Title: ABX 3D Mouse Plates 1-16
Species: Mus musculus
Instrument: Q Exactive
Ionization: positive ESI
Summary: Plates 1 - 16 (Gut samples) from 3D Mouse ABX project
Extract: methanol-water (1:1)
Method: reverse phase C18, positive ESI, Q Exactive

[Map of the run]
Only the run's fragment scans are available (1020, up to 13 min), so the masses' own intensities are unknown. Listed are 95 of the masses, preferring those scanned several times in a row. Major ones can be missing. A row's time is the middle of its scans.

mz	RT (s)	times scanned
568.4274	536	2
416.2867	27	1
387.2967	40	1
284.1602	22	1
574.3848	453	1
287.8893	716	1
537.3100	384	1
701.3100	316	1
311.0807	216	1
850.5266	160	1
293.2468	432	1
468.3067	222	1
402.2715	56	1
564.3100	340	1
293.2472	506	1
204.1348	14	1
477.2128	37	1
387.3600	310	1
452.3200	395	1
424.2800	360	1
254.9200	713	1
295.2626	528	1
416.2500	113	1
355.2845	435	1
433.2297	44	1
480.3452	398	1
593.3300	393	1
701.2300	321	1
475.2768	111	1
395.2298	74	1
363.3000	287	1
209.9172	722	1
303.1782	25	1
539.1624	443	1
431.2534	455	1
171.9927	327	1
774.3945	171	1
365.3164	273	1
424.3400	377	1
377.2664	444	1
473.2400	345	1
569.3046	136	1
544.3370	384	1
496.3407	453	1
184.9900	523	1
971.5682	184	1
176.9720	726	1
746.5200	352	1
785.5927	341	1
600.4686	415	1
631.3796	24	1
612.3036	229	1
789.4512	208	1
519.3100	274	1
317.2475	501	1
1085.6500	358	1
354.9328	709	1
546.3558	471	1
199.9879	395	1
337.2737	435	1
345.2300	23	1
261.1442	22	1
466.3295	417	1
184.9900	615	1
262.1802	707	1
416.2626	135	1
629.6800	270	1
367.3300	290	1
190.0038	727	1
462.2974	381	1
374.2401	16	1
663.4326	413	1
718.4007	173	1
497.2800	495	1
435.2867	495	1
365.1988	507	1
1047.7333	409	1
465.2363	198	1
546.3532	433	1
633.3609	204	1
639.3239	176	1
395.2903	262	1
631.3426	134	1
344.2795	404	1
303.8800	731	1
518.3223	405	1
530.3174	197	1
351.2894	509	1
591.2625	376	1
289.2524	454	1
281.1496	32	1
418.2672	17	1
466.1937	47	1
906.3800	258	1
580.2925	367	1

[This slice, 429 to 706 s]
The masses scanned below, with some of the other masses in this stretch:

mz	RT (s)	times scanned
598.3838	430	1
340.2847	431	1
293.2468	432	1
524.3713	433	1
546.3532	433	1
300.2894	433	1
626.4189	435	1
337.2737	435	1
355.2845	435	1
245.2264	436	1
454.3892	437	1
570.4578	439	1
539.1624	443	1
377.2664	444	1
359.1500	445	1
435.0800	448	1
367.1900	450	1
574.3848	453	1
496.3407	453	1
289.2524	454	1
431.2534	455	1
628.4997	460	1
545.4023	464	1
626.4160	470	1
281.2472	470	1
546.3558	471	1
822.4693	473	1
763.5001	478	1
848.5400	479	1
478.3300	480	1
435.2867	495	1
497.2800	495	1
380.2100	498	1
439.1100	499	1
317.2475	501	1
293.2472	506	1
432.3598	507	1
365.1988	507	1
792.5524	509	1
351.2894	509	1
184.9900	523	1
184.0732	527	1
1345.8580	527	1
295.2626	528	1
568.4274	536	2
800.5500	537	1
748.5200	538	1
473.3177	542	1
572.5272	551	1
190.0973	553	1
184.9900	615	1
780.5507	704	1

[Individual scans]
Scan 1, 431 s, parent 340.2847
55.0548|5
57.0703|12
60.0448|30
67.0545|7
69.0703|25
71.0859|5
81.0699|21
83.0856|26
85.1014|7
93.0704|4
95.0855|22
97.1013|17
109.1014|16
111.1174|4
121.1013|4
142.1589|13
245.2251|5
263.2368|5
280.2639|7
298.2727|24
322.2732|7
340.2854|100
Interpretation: Ion formula C20H38NO3+; adduct and structure open.
Peaks: 55.0548: C4H7+; 57.0703: C4H9+; 60.0448: C2H6NO+; 67.0545: C5H7+; 69.0703: C5H9+; 71.0859: C5H11+; 81.0699: C6H9+; 83.0856: C6H11+; 85.1014: C6H13+; 93.0704: C7H9+; 95.0855: C7H11+; 97.1013: C7H13+; 109.1014: C8H13+; 111.1174: C8H15+; 121.1013: C9H13+; 142.1589: C9H20N+; 263.2368: C18H31O+ (loss of C2H7NO2); 280.2639: C18H34NO+ (loss of C2H4O2); 322.2732: C20H36NO2+ (loss of H2O); 340.2854: precursor

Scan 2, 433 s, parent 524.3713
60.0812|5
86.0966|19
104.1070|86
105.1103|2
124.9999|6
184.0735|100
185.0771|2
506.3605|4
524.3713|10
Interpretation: LPC 18:0, C26H54NO7P, [M+H]+; lysophosphatidylcholine by its class-specific fragments.
Peaks: 60.0812: C3H10N+; 86.0966: C5H12N+; 104.1070: C5H14NO+; 124.9999: C2H6O4P+; 184.0735: C5H15NO4P+; 506.3605: C26H53NO6P+ (loss of H2O); 524.3713: precursor

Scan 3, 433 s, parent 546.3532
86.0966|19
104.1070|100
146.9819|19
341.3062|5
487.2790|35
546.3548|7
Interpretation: Appears at about the same time as scan 2, and the two masses fit one molecule, C26H54NO7P, as [M+H]+ there and [M+Na]+ here. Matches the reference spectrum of LPC 18:0: C26H54NO7P, ion [M+Na]+.
Peaks: 86.0966: C5H12N+; 104.1070: C5H14NO+; 146.9819: C2H5NaO4P+; 341.3062: C21H41O3+; 487.2790: C23H45NaO7P+ (loss of C3H9N); 546.3548: precursor

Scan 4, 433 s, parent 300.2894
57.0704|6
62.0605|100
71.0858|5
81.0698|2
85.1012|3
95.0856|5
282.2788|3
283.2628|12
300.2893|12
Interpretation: Neutral formula C18H37NO2 ([M+H]+); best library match Palmitoylethanolamide, SMILES CCCCCCCCCCCCCCCC(=O)NCCO. The spectrum does not place double bonds or branches. (Carboximidic acids and derivatives).
Peaks: 57.0704: C4H9+; 62.0605: C2H8NO+; 71.0858: C5H11+; 81.0698: C6H9+; 85.1012: C6H13+; 95.0856: C7H11+; 282.2788: C18H36NO+ (loss of H2O); 283.2628: C18H35O2+ (loss of NH3); 300.2893: precursor

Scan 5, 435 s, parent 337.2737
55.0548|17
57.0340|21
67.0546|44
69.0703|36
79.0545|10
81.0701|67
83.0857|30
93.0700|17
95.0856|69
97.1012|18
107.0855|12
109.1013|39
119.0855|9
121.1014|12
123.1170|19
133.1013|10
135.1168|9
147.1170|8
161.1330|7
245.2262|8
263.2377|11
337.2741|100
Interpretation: Ion formula C21H37O3+; adduct and structure open.
Peaks: 55.0548: C4H7+; 57.0340: C3H5O+; 67.0546: C5H7+; 69.0703: C5H9+; 79.0545: C6H7+; 81.0701: C6H9+; 83.0857: C6H11+; 93.0700: C7H9+; 95.0856: C7H11+; 97.1012: C7H13+; 107.0855: C8H11+; 109.1013: C8H13+; 119.0855: C9H11+; 121.1014: C9H13+; 123.1170: C9H15+; 133.1013: C10H13+; 135.1168: C10H15+; 147.1170: C11H15+; 161.1330: C12H17+; 245.2262: C18H29+ (loss of C3H8O3); 263.2377: C18H31O+ (loss of C3H6O2); 337.2741: precursor

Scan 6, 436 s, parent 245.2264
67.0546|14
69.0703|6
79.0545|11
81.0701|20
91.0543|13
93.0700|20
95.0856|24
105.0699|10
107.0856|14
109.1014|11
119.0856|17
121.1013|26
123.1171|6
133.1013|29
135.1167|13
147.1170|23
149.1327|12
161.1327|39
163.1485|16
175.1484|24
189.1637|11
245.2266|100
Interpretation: Ion formula C18H29+; adduct and structure open. Possibly formed in the source.
Peaks: 67.0546: C5H7+; 69.0703: C5H9+; 79.0545: C6H7+; 81.0701: C6H9+; 91.0543: C7H7+; 93.0700: C7H9+; 95.0856: C7H11+; 105.0699: C8H9+; 107.0856: C8H11+; 109.1014: C8H13+; 119.0856: C9H11+; 121.1013: C9H13+; 123.1171: C9H15+; 133.1013: C10H13+; 135.1167: C10H15+; 147.1170: C11H15+ (loss of C7H14); 149.1327: C11H17+ (loss of C7H12); 161.1327: C12H17+ (loss of C6H12); 163.1485: C12H19+ (loss of C6H10); 175.1484: C13H19+ (loss of C5H10); 189.1637: C14H21+ (loss of C4H8); 245.2266: precursor

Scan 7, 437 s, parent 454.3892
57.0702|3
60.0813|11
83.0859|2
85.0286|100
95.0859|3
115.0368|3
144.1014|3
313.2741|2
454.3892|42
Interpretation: Ion formula C27H52NO4+; adduct and structure open. Likely class: Fatty Acyls.
Peaks: 60.0813: C3H10N+; 85.0286: C4H5O2+; 454.3892: precursor

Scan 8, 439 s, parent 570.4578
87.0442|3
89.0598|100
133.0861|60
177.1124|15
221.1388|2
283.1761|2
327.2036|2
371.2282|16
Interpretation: Ion C29H64NO9+, likely [M+NH4]+ of C29H60O9; structure open. Likely class: Organooxygen compounds.
Structure candidates for C29H60O9 [M+NH4]+, most likely first: CCCCCCCCCCCC(C)OCCOCCOCCOCCOCCOCCOCCOCCO: 0.26; CCCCCCCCCCCCCOCCOCCOCCOCCOCCOCCOCCOCCO: 0.14; CCCCCCCCCCC(CC)OCCOCCOCCOCCOCCOCCOCCOCCO (in silico): 0.04; CCCCCCC(CCCCCC)OCCOCCOCCOCCOCCOCCOCCOCCO (in silico): 0.03; other: 0.53
Peaks: 89.0598: C4H9O2+; 133.0861: C6H13O3+; 177.1124: C8H17O4+; 371.2282: C16H35O9+

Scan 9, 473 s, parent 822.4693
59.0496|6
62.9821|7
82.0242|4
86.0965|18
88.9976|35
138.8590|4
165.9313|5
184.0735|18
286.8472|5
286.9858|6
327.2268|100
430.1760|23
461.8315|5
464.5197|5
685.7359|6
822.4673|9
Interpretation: Low-mass fragments fit 86.0965 C5H12N+, 59.0496 C3H7O+.

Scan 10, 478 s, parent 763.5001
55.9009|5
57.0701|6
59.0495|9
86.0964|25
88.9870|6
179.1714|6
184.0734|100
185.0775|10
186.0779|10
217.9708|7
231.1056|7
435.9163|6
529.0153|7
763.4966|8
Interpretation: Low-mass fragments fit 86.0964 C5H12N+, 59.0495 C3H7O+, 57.0701 C4H9+.

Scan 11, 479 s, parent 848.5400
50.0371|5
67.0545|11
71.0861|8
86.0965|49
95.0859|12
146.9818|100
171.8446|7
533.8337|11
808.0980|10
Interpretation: Low-mass fragments fit 95.0859 C7H11+, 86.0965 C5H12N+, 71.0861 C5H11+, 67.0545 C5H7+.

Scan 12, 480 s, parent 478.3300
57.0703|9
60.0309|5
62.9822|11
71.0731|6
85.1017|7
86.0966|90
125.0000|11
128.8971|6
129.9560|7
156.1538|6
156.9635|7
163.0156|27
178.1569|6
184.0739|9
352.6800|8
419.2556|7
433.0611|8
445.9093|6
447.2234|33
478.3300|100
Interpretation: Likely the lipid LPC 16:0 (C24H50NO7P, [M+H-H2O]+). A better scan would help confirm this.
Peaks: 57.0703: C4H9+; 85.1017: C6H13+; 86.0966: C5H12N+; 125.0000: C2H6O4P+; 163.0156: C5H8O4P+; 184.0739: C5H15NO4P+; 419.2556: C21H40O6P+ (loss of C3H9N); 478.3300: precursor

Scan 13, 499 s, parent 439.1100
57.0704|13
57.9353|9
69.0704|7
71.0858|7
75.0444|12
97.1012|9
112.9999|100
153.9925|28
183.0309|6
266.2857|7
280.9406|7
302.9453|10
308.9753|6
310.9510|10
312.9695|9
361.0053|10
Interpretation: Low-mass fragments fit 97.1012 C7H13+, 75.0444 C3H7O2+, 71.0858 C5H11+, 69.0704 C5H9+, 57.0704 C4H9+. Candidate ion formulas, none certain: C15H24N2O11P+ 0.15.

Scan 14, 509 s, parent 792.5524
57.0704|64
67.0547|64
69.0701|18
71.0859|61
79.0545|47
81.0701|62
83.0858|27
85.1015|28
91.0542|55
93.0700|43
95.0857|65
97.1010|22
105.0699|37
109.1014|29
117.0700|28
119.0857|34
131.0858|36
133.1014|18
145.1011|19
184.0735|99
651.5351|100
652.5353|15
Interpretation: Ion formula probably C45H79NO8P+.
Peaks: 57.0704: C4H9+; 67.0547: C5H7+; 69.0701: C5H9+; 71.0859: C5H11+; 79.0545: C6H7+; 81.0701: C6H9+; 83.0858: C6H11+; 85.1015: C6H13+; 91.0542: C7H7+; 93.0700: C7H9+; 95.0857: C7H11+; 97.1010: C7H13+; 105.0699: C8H9+; 109.1014: C8H13+; 117.0700: C9H9+; 119.0857: C9H11+; 131.0858: C10H11+; 133.1014: C10H13+; 145.1011: C11H13+; 184.0735: C5H15NO4P+; 651.5351: C43H71O4+

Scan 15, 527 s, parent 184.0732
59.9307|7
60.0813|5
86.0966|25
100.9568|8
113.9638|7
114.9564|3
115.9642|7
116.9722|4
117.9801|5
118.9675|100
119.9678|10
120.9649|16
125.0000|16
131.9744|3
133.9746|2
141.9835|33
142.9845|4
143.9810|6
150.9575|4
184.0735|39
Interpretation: Ion formula C5H15NO4P+; adduct and structure open. Possibly formed in the source. Much of the strong signal is not assigned to this ion.

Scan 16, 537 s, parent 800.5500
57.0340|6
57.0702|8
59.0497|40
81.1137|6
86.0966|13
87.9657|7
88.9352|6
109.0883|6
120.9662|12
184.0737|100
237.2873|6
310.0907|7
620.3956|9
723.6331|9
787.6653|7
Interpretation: Low-mass fragments fit 86.0966 C5H12N+, 59.0497 C3H7O+, 57.0702 C4H9+, 57.0340 C3H5O+.

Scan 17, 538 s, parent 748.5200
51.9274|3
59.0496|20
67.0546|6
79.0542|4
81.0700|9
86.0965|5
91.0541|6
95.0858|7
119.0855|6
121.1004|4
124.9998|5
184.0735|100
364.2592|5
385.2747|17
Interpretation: Low-mass fragments fit 119.0855 C9H11+, 95.0858 C7H11+, 91.0541 C7H7+, 86.0965 C5H12N+, 81.0700 C6H9+, 67.0546 C5H7+, 59.0496 C3H7O+.

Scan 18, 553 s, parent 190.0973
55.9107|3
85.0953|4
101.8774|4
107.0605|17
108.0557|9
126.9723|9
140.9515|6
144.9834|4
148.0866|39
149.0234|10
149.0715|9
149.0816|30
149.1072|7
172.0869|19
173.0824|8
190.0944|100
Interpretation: Losses from the precursor: H2O to 172.0869, C2H2O to 148.0866. Low-mass fragments fit 172.0869 C10H10N3+, 148.0866 C8H10N3+, 108.0557 C5H6N3+, 107.0605 C6H7N2+.

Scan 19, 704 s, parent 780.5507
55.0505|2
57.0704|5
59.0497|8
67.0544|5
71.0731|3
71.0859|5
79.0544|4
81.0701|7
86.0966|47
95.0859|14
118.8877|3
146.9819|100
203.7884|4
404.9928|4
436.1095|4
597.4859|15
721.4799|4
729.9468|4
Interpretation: Ion C42H80NNaO8P+, likely [M+Na]+ of C42H80NO8P; structure open. Likely class: Glycerophospholipids.
Peaks: 57.0704: C4H9+; 59.0497: C3H7O+; 67.0544: C5H7+; 71.0859: C5H11+; 79.0544: C6H7+; 81.0701: C6H9+; 86.0966: C5H12N+; 95.0859: C7H11+; 146.9819: C2H5NaO4P+; 721.4799: C39H71NaO8P+ (loss of C3H9N)

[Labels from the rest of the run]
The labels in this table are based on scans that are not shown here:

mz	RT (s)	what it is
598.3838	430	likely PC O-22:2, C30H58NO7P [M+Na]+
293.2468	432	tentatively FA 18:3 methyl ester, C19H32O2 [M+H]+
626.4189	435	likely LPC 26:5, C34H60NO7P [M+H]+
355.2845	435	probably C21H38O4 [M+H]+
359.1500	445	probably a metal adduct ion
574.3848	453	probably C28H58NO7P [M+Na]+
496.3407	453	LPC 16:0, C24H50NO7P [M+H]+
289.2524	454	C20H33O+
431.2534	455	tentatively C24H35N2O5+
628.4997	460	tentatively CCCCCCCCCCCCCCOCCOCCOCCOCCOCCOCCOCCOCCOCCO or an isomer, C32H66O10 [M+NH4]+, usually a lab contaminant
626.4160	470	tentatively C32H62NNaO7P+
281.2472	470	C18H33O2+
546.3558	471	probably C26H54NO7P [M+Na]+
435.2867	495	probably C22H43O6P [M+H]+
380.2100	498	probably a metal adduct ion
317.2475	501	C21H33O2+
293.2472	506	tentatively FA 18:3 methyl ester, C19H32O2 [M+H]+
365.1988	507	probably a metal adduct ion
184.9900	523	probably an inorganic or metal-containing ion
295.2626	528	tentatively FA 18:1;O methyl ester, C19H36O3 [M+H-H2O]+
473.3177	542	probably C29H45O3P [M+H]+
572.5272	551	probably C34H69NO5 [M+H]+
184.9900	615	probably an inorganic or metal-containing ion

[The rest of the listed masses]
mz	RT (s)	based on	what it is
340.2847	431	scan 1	C20H38NO3+
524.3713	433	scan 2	LPC 18:0, C26H54NO7P [M+H]+
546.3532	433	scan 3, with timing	probably [M+Na]+ of the molecule that gives 524.3713 (LPC 18:0)
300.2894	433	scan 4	putatively Palmitoylethanolamide or an isomer, C18H37NO2 [M+H]+
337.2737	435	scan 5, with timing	probably [M+H-H2O]+ of the molecule that gives 355.2845 (C21H38O4)
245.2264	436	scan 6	C18H29+
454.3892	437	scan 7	C27H52NO4+
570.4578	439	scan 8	probably C29H60O9 [M+NH4]+
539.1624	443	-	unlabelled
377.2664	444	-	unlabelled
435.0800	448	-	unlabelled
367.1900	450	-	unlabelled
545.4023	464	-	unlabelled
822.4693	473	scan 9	unlabelled
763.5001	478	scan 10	unlabelled
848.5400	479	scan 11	unlabelled
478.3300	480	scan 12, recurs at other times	likely LPC 16:0, C24H50NO7P [M+H-H2O]+ (perhaps background, or a peak's tail)
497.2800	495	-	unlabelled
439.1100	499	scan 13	unlabelled
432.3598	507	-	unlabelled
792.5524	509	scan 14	tentatively C45H79NO8P+
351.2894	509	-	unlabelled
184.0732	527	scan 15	probably C5H15NO4P+ (the spectrum may be mixed)
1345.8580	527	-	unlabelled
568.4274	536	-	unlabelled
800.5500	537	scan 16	unlabelled
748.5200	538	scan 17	unlabelled
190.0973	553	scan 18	unlabelled
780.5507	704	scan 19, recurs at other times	probably C42H80NO8P [M+Na]+ (perhaps background, or a peak's tail)

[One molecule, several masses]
- At 433 s, 2 masses probably come from one molecule, LPC 18:0 (C26H54NO7P): 524.3713 [M+H]+ and 546.3532 [M+Na]+.
- At 435 s, 2 masses probably come from one molecule, C21H38O4: 355.2845 [M+H]+ and 337.2737 [M+H-H2O]+.